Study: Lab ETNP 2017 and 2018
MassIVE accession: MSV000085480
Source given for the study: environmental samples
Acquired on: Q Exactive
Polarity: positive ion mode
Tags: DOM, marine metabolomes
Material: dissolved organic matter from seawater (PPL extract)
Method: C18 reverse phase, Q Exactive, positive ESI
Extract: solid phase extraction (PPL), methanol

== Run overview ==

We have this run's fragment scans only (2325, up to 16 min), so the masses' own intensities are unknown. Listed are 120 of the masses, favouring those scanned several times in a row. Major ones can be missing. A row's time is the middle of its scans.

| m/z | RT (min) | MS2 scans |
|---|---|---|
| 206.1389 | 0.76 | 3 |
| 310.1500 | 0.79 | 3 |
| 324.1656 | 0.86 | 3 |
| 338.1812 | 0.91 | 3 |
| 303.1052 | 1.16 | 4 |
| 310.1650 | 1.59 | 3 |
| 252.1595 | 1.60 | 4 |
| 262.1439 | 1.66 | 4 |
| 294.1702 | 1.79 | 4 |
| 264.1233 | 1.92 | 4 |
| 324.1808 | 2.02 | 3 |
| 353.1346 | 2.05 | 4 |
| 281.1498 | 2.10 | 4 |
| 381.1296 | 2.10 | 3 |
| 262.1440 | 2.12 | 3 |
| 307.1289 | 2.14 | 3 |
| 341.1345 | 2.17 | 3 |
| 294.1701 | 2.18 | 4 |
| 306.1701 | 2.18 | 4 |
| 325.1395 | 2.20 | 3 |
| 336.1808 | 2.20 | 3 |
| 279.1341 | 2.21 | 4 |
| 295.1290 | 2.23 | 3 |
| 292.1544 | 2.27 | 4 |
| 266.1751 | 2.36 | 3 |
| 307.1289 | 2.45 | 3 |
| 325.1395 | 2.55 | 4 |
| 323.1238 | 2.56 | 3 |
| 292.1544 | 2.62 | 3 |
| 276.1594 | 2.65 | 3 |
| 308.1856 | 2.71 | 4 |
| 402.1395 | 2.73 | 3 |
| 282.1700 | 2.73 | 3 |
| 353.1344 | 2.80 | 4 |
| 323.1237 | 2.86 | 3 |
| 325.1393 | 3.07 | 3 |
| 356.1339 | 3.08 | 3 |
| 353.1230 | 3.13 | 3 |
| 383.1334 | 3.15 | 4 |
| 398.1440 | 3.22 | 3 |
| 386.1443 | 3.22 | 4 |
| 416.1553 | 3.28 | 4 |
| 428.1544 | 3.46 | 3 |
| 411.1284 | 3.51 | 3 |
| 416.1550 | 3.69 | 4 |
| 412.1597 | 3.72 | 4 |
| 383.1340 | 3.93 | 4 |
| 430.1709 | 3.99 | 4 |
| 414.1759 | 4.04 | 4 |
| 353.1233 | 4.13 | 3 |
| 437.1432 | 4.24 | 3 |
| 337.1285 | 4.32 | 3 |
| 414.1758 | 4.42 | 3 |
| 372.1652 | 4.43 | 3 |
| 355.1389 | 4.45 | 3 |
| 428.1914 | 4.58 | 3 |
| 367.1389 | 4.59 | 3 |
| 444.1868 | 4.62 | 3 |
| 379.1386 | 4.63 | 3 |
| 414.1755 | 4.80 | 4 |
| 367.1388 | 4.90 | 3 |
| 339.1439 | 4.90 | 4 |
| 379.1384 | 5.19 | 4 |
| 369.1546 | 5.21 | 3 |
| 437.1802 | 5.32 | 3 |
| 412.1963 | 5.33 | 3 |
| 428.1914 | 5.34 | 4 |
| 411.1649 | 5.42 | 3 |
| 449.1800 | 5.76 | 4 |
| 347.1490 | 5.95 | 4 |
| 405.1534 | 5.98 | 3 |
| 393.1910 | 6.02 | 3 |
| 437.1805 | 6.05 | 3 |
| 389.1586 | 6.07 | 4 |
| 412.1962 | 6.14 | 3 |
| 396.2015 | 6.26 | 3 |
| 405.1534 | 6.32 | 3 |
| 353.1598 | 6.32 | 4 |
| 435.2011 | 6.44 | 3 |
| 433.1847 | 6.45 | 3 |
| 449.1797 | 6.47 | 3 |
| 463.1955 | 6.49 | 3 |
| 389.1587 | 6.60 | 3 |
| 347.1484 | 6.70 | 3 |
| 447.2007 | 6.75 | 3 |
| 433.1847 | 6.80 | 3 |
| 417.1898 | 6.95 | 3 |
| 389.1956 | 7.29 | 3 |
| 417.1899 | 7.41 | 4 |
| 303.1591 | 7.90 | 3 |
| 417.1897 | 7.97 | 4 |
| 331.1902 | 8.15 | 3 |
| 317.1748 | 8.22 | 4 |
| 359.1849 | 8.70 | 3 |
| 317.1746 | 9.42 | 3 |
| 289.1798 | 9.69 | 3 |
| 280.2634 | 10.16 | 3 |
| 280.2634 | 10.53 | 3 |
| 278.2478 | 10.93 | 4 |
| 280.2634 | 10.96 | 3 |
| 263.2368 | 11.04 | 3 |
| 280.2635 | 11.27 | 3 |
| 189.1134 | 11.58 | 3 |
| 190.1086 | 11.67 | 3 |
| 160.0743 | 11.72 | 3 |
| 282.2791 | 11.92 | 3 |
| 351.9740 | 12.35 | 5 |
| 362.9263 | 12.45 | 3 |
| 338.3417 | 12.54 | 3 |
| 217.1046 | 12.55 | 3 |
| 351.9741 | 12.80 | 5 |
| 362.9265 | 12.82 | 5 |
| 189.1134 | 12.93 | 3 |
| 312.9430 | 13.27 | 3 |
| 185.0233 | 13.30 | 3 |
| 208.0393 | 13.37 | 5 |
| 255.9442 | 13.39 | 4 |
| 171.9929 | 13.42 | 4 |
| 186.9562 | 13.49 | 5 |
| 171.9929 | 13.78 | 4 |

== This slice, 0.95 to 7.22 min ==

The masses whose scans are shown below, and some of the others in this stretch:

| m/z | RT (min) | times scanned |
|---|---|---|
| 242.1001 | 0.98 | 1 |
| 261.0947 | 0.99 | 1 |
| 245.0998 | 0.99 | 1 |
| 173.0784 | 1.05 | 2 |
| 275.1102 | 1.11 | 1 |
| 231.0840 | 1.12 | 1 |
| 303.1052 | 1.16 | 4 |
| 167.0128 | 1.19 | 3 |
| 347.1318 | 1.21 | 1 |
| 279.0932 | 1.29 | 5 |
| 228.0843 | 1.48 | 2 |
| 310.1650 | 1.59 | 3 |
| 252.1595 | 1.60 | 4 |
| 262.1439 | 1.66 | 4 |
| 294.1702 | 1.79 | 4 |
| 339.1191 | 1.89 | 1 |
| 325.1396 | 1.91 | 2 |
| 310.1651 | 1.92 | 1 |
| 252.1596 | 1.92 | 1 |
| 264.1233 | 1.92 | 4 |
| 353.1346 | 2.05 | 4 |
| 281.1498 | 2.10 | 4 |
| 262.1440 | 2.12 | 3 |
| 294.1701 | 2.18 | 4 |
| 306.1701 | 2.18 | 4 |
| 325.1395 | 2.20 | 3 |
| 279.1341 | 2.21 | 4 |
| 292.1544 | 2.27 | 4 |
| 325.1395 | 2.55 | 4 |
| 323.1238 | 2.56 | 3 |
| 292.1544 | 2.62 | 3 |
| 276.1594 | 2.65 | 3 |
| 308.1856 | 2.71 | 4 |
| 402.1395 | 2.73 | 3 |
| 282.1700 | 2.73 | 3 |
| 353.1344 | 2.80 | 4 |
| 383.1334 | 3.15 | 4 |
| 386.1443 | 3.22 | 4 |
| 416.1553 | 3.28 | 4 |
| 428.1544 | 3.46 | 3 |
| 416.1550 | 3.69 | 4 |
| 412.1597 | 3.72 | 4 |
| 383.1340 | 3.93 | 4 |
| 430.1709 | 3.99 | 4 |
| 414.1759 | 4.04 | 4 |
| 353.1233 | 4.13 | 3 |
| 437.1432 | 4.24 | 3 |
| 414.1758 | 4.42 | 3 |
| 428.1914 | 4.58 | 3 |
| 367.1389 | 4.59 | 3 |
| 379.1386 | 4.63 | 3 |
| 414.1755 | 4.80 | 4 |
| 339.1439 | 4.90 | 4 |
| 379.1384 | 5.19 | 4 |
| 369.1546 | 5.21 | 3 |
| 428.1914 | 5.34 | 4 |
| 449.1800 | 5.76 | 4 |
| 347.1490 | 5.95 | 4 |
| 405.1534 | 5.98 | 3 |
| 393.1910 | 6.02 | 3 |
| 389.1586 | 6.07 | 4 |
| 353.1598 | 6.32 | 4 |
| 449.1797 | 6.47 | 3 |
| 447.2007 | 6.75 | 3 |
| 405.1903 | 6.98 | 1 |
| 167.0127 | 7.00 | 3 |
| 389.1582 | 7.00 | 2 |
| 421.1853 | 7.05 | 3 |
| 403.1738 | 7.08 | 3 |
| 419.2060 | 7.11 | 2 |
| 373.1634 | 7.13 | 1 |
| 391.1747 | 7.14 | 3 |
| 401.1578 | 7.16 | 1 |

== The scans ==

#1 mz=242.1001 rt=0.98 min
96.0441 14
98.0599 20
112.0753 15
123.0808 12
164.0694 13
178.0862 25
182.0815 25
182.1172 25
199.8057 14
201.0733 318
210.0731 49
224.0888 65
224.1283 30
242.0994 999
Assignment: Tentative composition C9H17NNaO5+. This scan alone may not settle the call.
Peak formulas, by exact mass: 242.0994 precursor | 224.0888 C9H15NNaO4+ (loss of H2O) | 210.0731 C8H13NNaO4+ (loss of CH4O) | 201.0733 C7H14NaO5+ (loss of C2H3N) | 182.0815 C9H12NO3+ | 112.0753 C6H10NO+ | 98.0599 C5H8NO+ | 96.0441 C5H6NO+

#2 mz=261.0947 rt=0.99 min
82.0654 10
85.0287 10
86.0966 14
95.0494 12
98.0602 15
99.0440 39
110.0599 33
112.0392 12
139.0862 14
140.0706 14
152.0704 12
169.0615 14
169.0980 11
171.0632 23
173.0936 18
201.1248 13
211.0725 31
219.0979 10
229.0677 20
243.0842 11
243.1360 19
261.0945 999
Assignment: Neutral losses: H2O to 243.0842, CH4O to 229.0677. Fragments with one fitting formula: 152.0704 C8H10NO2+, 140.0706 C7H10NO2+, 139.0862 C7H11N2O+, 112.0392 C5H6NO2+, 110.0599 C6H8NO+, 99.0440 C5H7O2+, 98.0602 C5H8NO+, 95.0494 C6H7O+, 86.0966 C5H12N+, 85.0287 C4H5O2+, 82.0654 C5H8N+. Possible markers: 86.0966 (leucine or isoleucine immonium). No formula scored well. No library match.

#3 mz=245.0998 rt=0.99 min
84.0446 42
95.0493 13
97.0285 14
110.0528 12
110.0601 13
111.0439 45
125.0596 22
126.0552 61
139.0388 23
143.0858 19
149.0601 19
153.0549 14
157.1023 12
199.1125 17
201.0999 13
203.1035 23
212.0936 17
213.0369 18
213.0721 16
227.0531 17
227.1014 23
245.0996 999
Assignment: Tentative composition C9H18NaO6+. This scan alone may not settle the call.

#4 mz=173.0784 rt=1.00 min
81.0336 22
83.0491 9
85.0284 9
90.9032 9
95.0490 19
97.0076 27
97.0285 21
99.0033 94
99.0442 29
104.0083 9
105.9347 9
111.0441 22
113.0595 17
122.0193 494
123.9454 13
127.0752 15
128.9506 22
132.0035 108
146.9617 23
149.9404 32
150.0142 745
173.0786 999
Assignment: Tentative composition C6H14NaO4+. Much of the strong signal is not assigned to this ion.

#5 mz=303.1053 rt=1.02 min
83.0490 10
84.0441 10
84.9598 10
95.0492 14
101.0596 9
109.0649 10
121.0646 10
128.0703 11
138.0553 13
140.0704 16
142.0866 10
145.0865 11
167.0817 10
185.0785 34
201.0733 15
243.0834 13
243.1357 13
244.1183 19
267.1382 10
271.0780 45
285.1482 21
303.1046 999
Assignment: Neutral losses: C2H4O2 to 243.0834. Fragments with one fitting formula: 167.0817 C8H11N2O2+, 142.0866 C7H12NO2+, 140.0704 C7H10NO2+, 138.0553 C7H8NO2+, 128.0703 C6H10NO2+, 121.0646 C8H9O+, 109.0649 C7H9O+, 101.0596 C5H9O2+, 95.0492 C6H7O+, 84.0441 C4H6NO+, 83.0490 C5H7O+. Possible markers: 84.0441 (glutamate or glutamine fragment). No formula scored well. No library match.

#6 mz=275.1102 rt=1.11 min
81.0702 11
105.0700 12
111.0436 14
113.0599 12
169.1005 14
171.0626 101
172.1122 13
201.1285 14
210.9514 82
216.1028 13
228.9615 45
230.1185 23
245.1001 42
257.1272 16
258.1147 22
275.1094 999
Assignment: Likely formula C10H20O7 ([M+Na]+, ion C10H20NaO7+).

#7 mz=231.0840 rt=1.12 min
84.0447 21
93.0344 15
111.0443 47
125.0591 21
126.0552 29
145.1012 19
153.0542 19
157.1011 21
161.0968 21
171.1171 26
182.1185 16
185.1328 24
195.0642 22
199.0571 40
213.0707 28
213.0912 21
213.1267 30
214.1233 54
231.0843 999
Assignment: Ion formula C8H16NaO6+; adduct and structure open. This scan alone may not settle the call.

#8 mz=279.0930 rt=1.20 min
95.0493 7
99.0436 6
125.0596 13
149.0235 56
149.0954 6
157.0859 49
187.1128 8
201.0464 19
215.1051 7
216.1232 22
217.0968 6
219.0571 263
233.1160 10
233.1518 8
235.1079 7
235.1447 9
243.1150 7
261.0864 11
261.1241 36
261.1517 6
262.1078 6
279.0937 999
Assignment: Tentative composition C18H16OP+.

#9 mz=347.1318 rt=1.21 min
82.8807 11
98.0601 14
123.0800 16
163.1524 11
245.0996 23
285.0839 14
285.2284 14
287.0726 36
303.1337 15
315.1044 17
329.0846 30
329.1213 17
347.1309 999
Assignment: Tentative composition C13H24NaO9+. This scan alone may not settle the call.

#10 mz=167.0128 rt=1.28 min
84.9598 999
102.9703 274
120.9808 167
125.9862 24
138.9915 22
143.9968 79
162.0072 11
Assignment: Likely inorganic or metal-containing ion.

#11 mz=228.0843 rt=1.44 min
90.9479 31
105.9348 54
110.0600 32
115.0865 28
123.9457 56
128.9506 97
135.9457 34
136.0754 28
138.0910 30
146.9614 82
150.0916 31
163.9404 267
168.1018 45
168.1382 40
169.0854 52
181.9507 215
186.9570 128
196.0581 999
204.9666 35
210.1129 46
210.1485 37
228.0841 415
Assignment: Tentative composition C8H15NNaO5+.
Peak formulas, by exact mass: 228.0841 precursor | 196.0581 C7H11NNaO4+ (loss of CH4O)

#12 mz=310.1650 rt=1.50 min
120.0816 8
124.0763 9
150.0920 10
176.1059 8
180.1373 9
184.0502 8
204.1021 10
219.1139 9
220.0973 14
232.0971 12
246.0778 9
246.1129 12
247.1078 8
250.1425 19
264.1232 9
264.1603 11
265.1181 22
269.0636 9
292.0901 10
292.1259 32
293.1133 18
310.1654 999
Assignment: Tentative composition C16H24NO5+. Another ion of the same compound would help confirm this.

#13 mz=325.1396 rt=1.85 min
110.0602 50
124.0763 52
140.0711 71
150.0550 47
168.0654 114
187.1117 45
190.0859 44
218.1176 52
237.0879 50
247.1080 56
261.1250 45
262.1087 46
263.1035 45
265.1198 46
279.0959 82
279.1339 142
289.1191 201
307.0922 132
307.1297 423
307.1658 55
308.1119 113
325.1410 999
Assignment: Likely formula C15H20N2O6 ([M+H]+, ion C15H21N2O6+).
Peak formulas, by exact mass: 325.1410 precursor | 307.1297 C15H19N2O5+ (loss of H2O) | 289.1191 C15H17N2O4+ (loss of 2 H2O) | 279.1339 C14H19N2O4+ (loss of CH2O2) | 263.1035 C13H15N2O4+ (loss of C2H6O2) | 247.1080 C13H15N2O3+ (loss of C2H6O3) | 237.0879 C11H13N2O4+ (loss of C4H8O2) | 218.1176 C13H16NO2+ | 190.0859 C11H12NO2+ | 187.1117 C13H15O+ | 168.0654 C8H10NO3+ | 150.0550 C8H8NO2+ | 140.0711 C7H10NO2+ | 124.0763 C7H10NO+ | 110.0602 C6H8NO+

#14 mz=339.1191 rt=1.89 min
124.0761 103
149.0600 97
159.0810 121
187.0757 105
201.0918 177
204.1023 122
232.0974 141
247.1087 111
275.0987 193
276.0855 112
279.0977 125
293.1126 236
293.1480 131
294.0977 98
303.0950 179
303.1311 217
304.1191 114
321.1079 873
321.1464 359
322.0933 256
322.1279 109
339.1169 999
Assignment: Likely formula C15H18N2O7 ([M+H]+, ion C15H19N2O7+).
Peak formulas, by exact mass: 339.1169 precursor | 321.1079 C15H17N2O6+ (loss of H2O) | 294.0977 C14H16NO6+ (loss of CH3NO) | 293.1126 C14H17N2O5+ (loss of CH2O2) | 279.0977 C13H15N2O5+ (loss of C2H4O2) | 247.1087 C13H15N2O3+ (loss of C2H4O4) | 232.0974 C13H14NO3+ | 204.1023 C12H14NO2+ | 201.0918 C13H13O2+ | 187.0757 C12H11O2+ | 159.0810 C11H11O+ | 149.0600 C9H9O2+ | 124.0761 C7H10NO+

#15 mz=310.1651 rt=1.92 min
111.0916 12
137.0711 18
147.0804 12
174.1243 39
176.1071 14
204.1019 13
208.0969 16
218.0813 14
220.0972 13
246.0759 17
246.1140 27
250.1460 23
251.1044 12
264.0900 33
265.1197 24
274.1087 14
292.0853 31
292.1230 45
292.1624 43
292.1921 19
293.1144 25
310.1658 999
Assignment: Ion formula C16H24NO5+; adduct and structure open. Another ion of the same compound would help confirm this.

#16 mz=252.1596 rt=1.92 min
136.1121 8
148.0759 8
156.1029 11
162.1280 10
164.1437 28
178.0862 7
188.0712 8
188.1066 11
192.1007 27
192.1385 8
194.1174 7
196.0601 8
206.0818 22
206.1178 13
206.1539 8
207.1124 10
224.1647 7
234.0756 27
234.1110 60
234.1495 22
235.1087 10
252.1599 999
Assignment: Tentative composition C14H22NO3+.

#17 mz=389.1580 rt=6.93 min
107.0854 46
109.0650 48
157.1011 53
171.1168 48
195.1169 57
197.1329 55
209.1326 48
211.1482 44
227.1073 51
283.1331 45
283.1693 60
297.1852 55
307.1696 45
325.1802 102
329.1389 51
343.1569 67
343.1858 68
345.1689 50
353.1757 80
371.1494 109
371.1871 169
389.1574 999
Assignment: Tentative composition C19H26NaO7+.
Peak formulas, by exact mass: 389.1574 precursor | 329.1389 C19H21O5+ | 283.1331 C18H19O3+ | 227.1073 C15H15O2+ | 211.1482 C16H19+ | 209.1326 C16H17+ | 197.1329 C15H17+ | 195.1169 C15H15+ | 171.1168 C13H15+ | 157.1011 C12H13+ | 109.0650 C7H9O+ | 107.0854 C8H11+

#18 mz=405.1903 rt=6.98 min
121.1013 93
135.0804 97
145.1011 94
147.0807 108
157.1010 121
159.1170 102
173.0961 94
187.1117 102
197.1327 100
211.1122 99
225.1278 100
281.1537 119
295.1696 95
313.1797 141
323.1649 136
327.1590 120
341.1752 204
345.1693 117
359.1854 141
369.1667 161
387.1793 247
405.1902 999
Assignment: Likely formula C22H28O7 ([M+H]+, ion C22H29O7+).
Peak formulas, by exact mass: 405.1902 precursor | 387.1793 C22H27O6+ (loss of H2O) | 359.1854 C21H27O5+ (loss of CH2O2) | 345.1693 C20H25O5+ (loss of C2H4O2) | 341.1752 C21H25O4+ (loss of CH2O2 + H2O) | 327.1590 C20H23O4+ (loss of C2H6O3) | 323.1649 C21H23O3+ | 313.1797 C20H25O3+ (loss of C2H4O4) | 295.1696 C20H23O2+ | 281.1537 C19H21O2+ | 225.1278 C16H17O+ | 211.1122 C15H15O+ | 197.1327 C15H17+ | 187.1117 C13H15O+ | 173.0961 C12H13O+ | 159.1170 C12H15+ | 157.1010 C12H13+ | 147.0807 C10H11O+ | 145.1011 C11H13+ | 135.0804 C9H11O+ | 121.1013 C9H13+

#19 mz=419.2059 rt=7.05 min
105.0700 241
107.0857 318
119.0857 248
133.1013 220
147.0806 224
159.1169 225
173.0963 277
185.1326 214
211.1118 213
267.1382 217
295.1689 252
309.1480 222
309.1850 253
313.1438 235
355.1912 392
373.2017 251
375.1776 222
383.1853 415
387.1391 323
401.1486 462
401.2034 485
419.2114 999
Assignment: Ion formula C23H31O7+; adduct and structure open.
Peak formulas, by exact mass: 419.2114 precursor | 383.1853 C23H27O5+ (loss of 2 H2O) | 373.2017 C22H29O5+ (loss of CH2O2) | 355.1912 C22H27O4+ (loss of CH2O2 + H2O) | 313.1438 C19H21O4+ | 309.1850 C21H25O2+ | 309.1480 C20H21O3+ | 295.1689 C20H23O2+ | 267.1382 C18H19O2+ | 211.1118 C15H15O+ | 185.1326 C14H17+ | 173.0963 C12H13O+ | 159.1169 C12H15+ | 147.0806 C10H11O+ | 133.1013 C10H13+ | 119.0857 C9H11+ | 107.0857 C8H11+ | 105.0700 C8H9+

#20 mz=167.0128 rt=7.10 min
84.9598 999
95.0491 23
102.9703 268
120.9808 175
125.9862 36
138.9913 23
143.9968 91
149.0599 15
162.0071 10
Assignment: Likely inorganic or metal-containing ion.

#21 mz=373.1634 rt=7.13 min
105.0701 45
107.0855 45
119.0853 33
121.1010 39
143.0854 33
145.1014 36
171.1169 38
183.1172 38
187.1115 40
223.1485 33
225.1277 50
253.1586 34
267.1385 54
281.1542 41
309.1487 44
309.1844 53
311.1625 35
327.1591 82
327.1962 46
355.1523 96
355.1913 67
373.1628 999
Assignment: Tentative composition C19H26NaO6+. Another ion of the same compound would help confirm this.
Peak formulas, by exact mass: 373.1628 precursor | 355.1523 C19H24NaO5+ (loss of H2O) | 311.1625 C18H24NaO3+ (loss of CH2O3) | 281.1542 C19H21O2+ | 267.1385 C18H19O2+ | 253.1586 C18H21O+ | 225.1277 C16H17O+ | 223.1485 C17H19+ | 187.1115 C13H15O+ | 183.1172 C14H15+ | 171.1169 C13H15+ | 145.1014 C11H13+ | 143.0854 C11H11+ | 121.1010 C9H13+ | 119.0853 C9H11+ | 107.0855 C8H11+ | 105.0701 C8H9+

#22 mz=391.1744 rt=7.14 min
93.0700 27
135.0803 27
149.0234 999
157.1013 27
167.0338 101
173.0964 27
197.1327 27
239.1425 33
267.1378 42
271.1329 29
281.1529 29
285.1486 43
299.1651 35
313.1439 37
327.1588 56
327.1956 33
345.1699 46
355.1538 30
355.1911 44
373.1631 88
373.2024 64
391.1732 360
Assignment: Likely formula C21H26O7 ([M+H]+, ion C21H27O7+).
Peak formulas, by exact mass: 391.1732 precursor | 345.1699 C20H25O5+ (loss of CH2O2) | 327.1588 C20H23O4+ (loss of CH2O2 + H2O) | 285.1486 C18H21O3+ | 267.1378 C18H19O2+ | 167.0338 C8H7O4+ | 149.0234 C8H5O3+

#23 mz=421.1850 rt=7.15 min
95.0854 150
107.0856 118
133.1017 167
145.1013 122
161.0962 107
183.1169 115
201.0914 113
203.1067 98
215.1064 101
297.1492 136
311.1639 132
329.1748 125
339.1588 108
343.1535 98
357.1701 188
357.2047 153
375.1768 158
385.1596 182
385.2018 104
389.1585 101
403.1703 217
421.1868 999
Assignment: Likely formula C22H28O8 ([M+H]+, ion C22H29O8+).
Peak formulas, by exact mass: 421.1868 precursor | 389.1585 C21H25O7+ (loss of CH4O) | 357.1701 C21H25O5+ (loss of CH2O2 + H2O) | 343.1535 C20H23O5+ (loss of C2H6O3) | 339.1588 C21H23O4+ | 329.1748 C20H25O4+ (loss of C2H4O4) | 311.1639 C20H23O3+ | 297.1492 C19H21O3+ | 215.1064 C14H15O2+ | 203.1067 C13H15O2+ | 201.0914 C13H13O2+ | 183.1169 C14H15+ | 161.0962 C11H13O+ | 145.1013 C11H13+ | 133.1017 C10H13+ | 107.0856 C8H11+ | 95.0854 C7H11+

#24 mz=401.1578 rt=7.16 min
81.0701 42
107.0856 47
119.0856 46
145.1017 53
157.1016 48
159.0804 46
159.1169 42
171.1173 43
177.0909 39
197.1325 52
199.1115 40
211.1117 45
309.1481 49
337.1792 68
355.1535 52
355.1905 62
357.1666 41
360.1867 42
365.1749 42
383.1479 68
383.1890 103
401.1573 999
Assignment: Tentative composition C20H26NaO7+. This scan alone may not settle the call.
Peak formulas, by exact mass: 401.1573 precursor | 357.1666 C19H26NaO5+ (loss of CO2) | 309.1481 C20H21O3+ | 211.1117 C15H15O+ | 199.1115 C14H15O+ | 197.1325 C15H17+ | 177.0909 C11H13O2+ | 171.1173 C13H15+ | 159.1169 C12H15+ | 159.0804 C11H11O+ | 157.1016 C12H13+ | 145.1017 C11H13+ | 119.0856 C9H11+ | 107.0856 C8H11+ | 81.0701 C6H9+

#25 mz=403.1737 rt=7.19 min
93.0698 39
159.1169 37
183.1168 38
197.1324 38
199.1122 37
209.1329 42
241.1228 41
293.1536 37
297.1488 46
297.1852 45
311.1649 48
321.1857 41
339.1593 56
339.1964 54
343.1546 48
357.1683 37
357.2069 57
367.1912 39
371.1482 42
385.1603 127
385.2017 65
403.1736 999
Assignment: Tentative composition C20H28NaO7+. This scan alone may not settle the call.
Peak formulas, by exact mass: 403.1736 precursor | 357.1683 C19H26NaO5+ (loss of CH2O2) | 343.1546 C20H23O5+ | 311.1649 C20H23O3+ | 297.1488 C19H21O3+ | 241.1228 C16H17O2+ | 209.1329 C16H17+ | 199.1122 C14H15O+ | 197.1324 C15H17+ | 183.1168 C14H15+ | 159.1169 C12H15+ | 93.0698 C7H9+

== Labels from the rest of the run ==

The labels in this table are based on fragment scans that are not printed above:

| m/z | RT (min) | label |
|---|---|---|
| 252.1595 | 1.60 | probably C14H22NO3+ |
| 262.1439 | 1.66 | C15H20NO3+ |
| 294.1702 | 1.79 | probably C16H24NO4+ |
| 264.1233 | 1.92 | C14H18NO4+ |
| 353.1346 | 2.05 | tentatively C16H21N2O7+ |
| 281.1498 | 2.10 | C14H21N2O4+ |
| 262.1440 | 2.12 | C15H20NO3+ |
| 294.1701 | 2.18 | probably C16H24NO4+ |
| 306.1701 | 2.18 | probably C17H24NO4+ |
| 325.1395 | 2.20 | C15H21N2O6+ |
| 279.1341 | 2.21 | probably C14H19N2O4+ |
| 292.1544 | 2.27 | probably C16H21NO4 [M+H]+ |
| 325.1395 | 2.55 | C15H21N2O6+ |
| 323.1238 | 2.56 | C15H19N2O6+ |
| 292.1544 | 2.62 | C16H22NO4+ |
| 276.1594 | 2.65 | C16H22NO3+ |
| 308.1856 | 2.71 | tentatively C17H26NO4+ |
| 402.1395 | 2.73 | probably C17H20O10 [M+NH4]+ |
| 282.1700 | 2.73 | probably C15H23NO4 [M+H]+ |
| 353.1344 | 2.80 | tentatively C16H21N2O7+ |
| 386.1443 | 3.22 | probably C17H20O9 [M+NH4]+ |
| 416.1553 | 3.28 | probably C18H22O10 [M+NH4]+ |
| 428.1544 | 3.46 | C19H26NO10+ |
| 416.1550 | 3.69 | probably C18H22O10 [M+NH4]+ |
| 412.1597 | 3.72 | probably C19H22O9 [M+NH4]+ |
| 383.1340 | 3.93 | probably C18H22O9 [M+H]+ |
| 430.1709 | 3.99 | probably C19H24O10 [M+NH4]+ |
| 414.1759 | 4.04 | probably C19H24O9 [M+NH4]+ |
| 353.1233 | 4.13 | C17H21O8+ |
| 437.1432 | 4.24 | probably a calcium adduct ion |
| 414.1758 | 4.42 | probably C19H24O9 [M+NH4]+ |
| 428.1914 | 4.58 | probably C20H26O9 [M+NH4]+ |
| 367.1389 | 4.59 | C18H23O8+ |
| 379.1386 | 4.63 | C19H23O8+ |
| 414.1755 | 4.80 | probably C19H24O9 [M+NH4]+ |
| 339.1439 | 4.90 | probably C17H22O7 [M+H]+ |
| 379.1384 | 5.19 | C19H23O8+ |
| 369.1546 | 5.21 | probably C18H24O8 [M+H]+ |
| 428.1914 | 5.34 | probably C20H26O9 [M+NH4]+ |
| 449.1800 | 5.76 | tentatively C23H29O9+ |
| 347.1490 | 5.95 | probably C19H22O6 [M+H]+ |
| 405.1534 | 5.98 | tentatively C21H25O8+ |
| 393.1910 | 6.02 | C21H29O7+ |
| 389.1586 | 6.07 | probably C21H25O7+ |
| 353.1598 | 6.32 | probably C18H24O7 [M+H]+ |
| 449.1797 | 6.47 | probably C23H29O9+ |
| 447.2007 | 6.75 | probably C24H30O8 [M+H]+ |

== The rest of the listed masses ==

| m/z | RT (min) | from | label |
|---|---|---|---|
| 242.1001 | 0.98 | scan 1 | tentatively C9H17NNaO5+ |
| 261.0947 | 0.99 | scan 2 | unknown |
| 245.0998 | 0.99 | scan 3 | tentatively C9H18NaO6+ |
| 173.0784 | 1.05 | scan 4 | tentatively C6H14NaO4+ (the spectrum may be mixed) |
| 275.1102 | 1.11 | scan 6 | probably C10H20O7 [M+Na]+ |
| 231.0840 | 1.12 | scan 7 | probably C8H16NaO6+ |
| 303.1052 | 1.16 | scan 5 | unknown |
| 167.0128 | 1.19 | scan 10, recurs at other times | probably an inorganic or metal-containing ion (perhaps background, or a peak's tail) |
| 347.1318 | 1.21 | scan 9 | tentatively C13H24NaO9+ |
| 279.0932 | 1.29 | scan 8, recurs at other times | tentatively C18H16OP+ (perhaps background, or a peak's tail) |
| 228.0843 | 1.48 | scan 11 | tentatively C8H15NNaO5+ |
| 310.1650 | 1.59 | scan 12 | tentatively C16H24NO5+ |
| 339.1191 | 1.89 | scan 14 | probably C15H18N2O7 [M+H]+ |
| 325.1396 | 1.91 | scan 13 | probably C15H20N2O6 [M+H]+ |
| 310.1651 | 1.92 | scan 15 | probably C16H24NO5+ |
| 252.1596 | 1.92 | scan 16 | tentatively C14H22NO3+ |
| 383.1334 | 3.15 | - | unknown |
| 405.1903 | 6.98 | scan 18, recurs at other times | probably C22H28O7 [M+H]+ (perhaps background, or a peak's tail) |
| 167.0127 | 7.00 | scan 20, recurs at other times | probably an inorganic or metal-containing ion (perhaps background, or a peak's tail) |
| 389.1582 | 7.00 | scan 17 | tentatively C19H26NaO7+ |
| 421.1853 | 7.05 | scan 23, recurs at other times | probably C22H28O8 [M+H]+ (perhaps background, or a peak's tail) |
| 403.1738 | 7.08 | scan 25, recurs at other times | tentatively C20H28NaO7+ (perhaps background, or a peak's tail) |
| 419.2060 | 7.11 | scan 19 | C23H31O7+ |
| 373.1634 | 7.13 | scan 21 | tentatively C19H26NaO6+ |
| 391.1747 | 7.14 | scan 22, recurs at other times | probably C21H26O7 [M+H]+ (perhaps background, or a peak's tail) |
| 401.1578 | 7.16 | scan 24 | tentatively C20H26NaO7+ |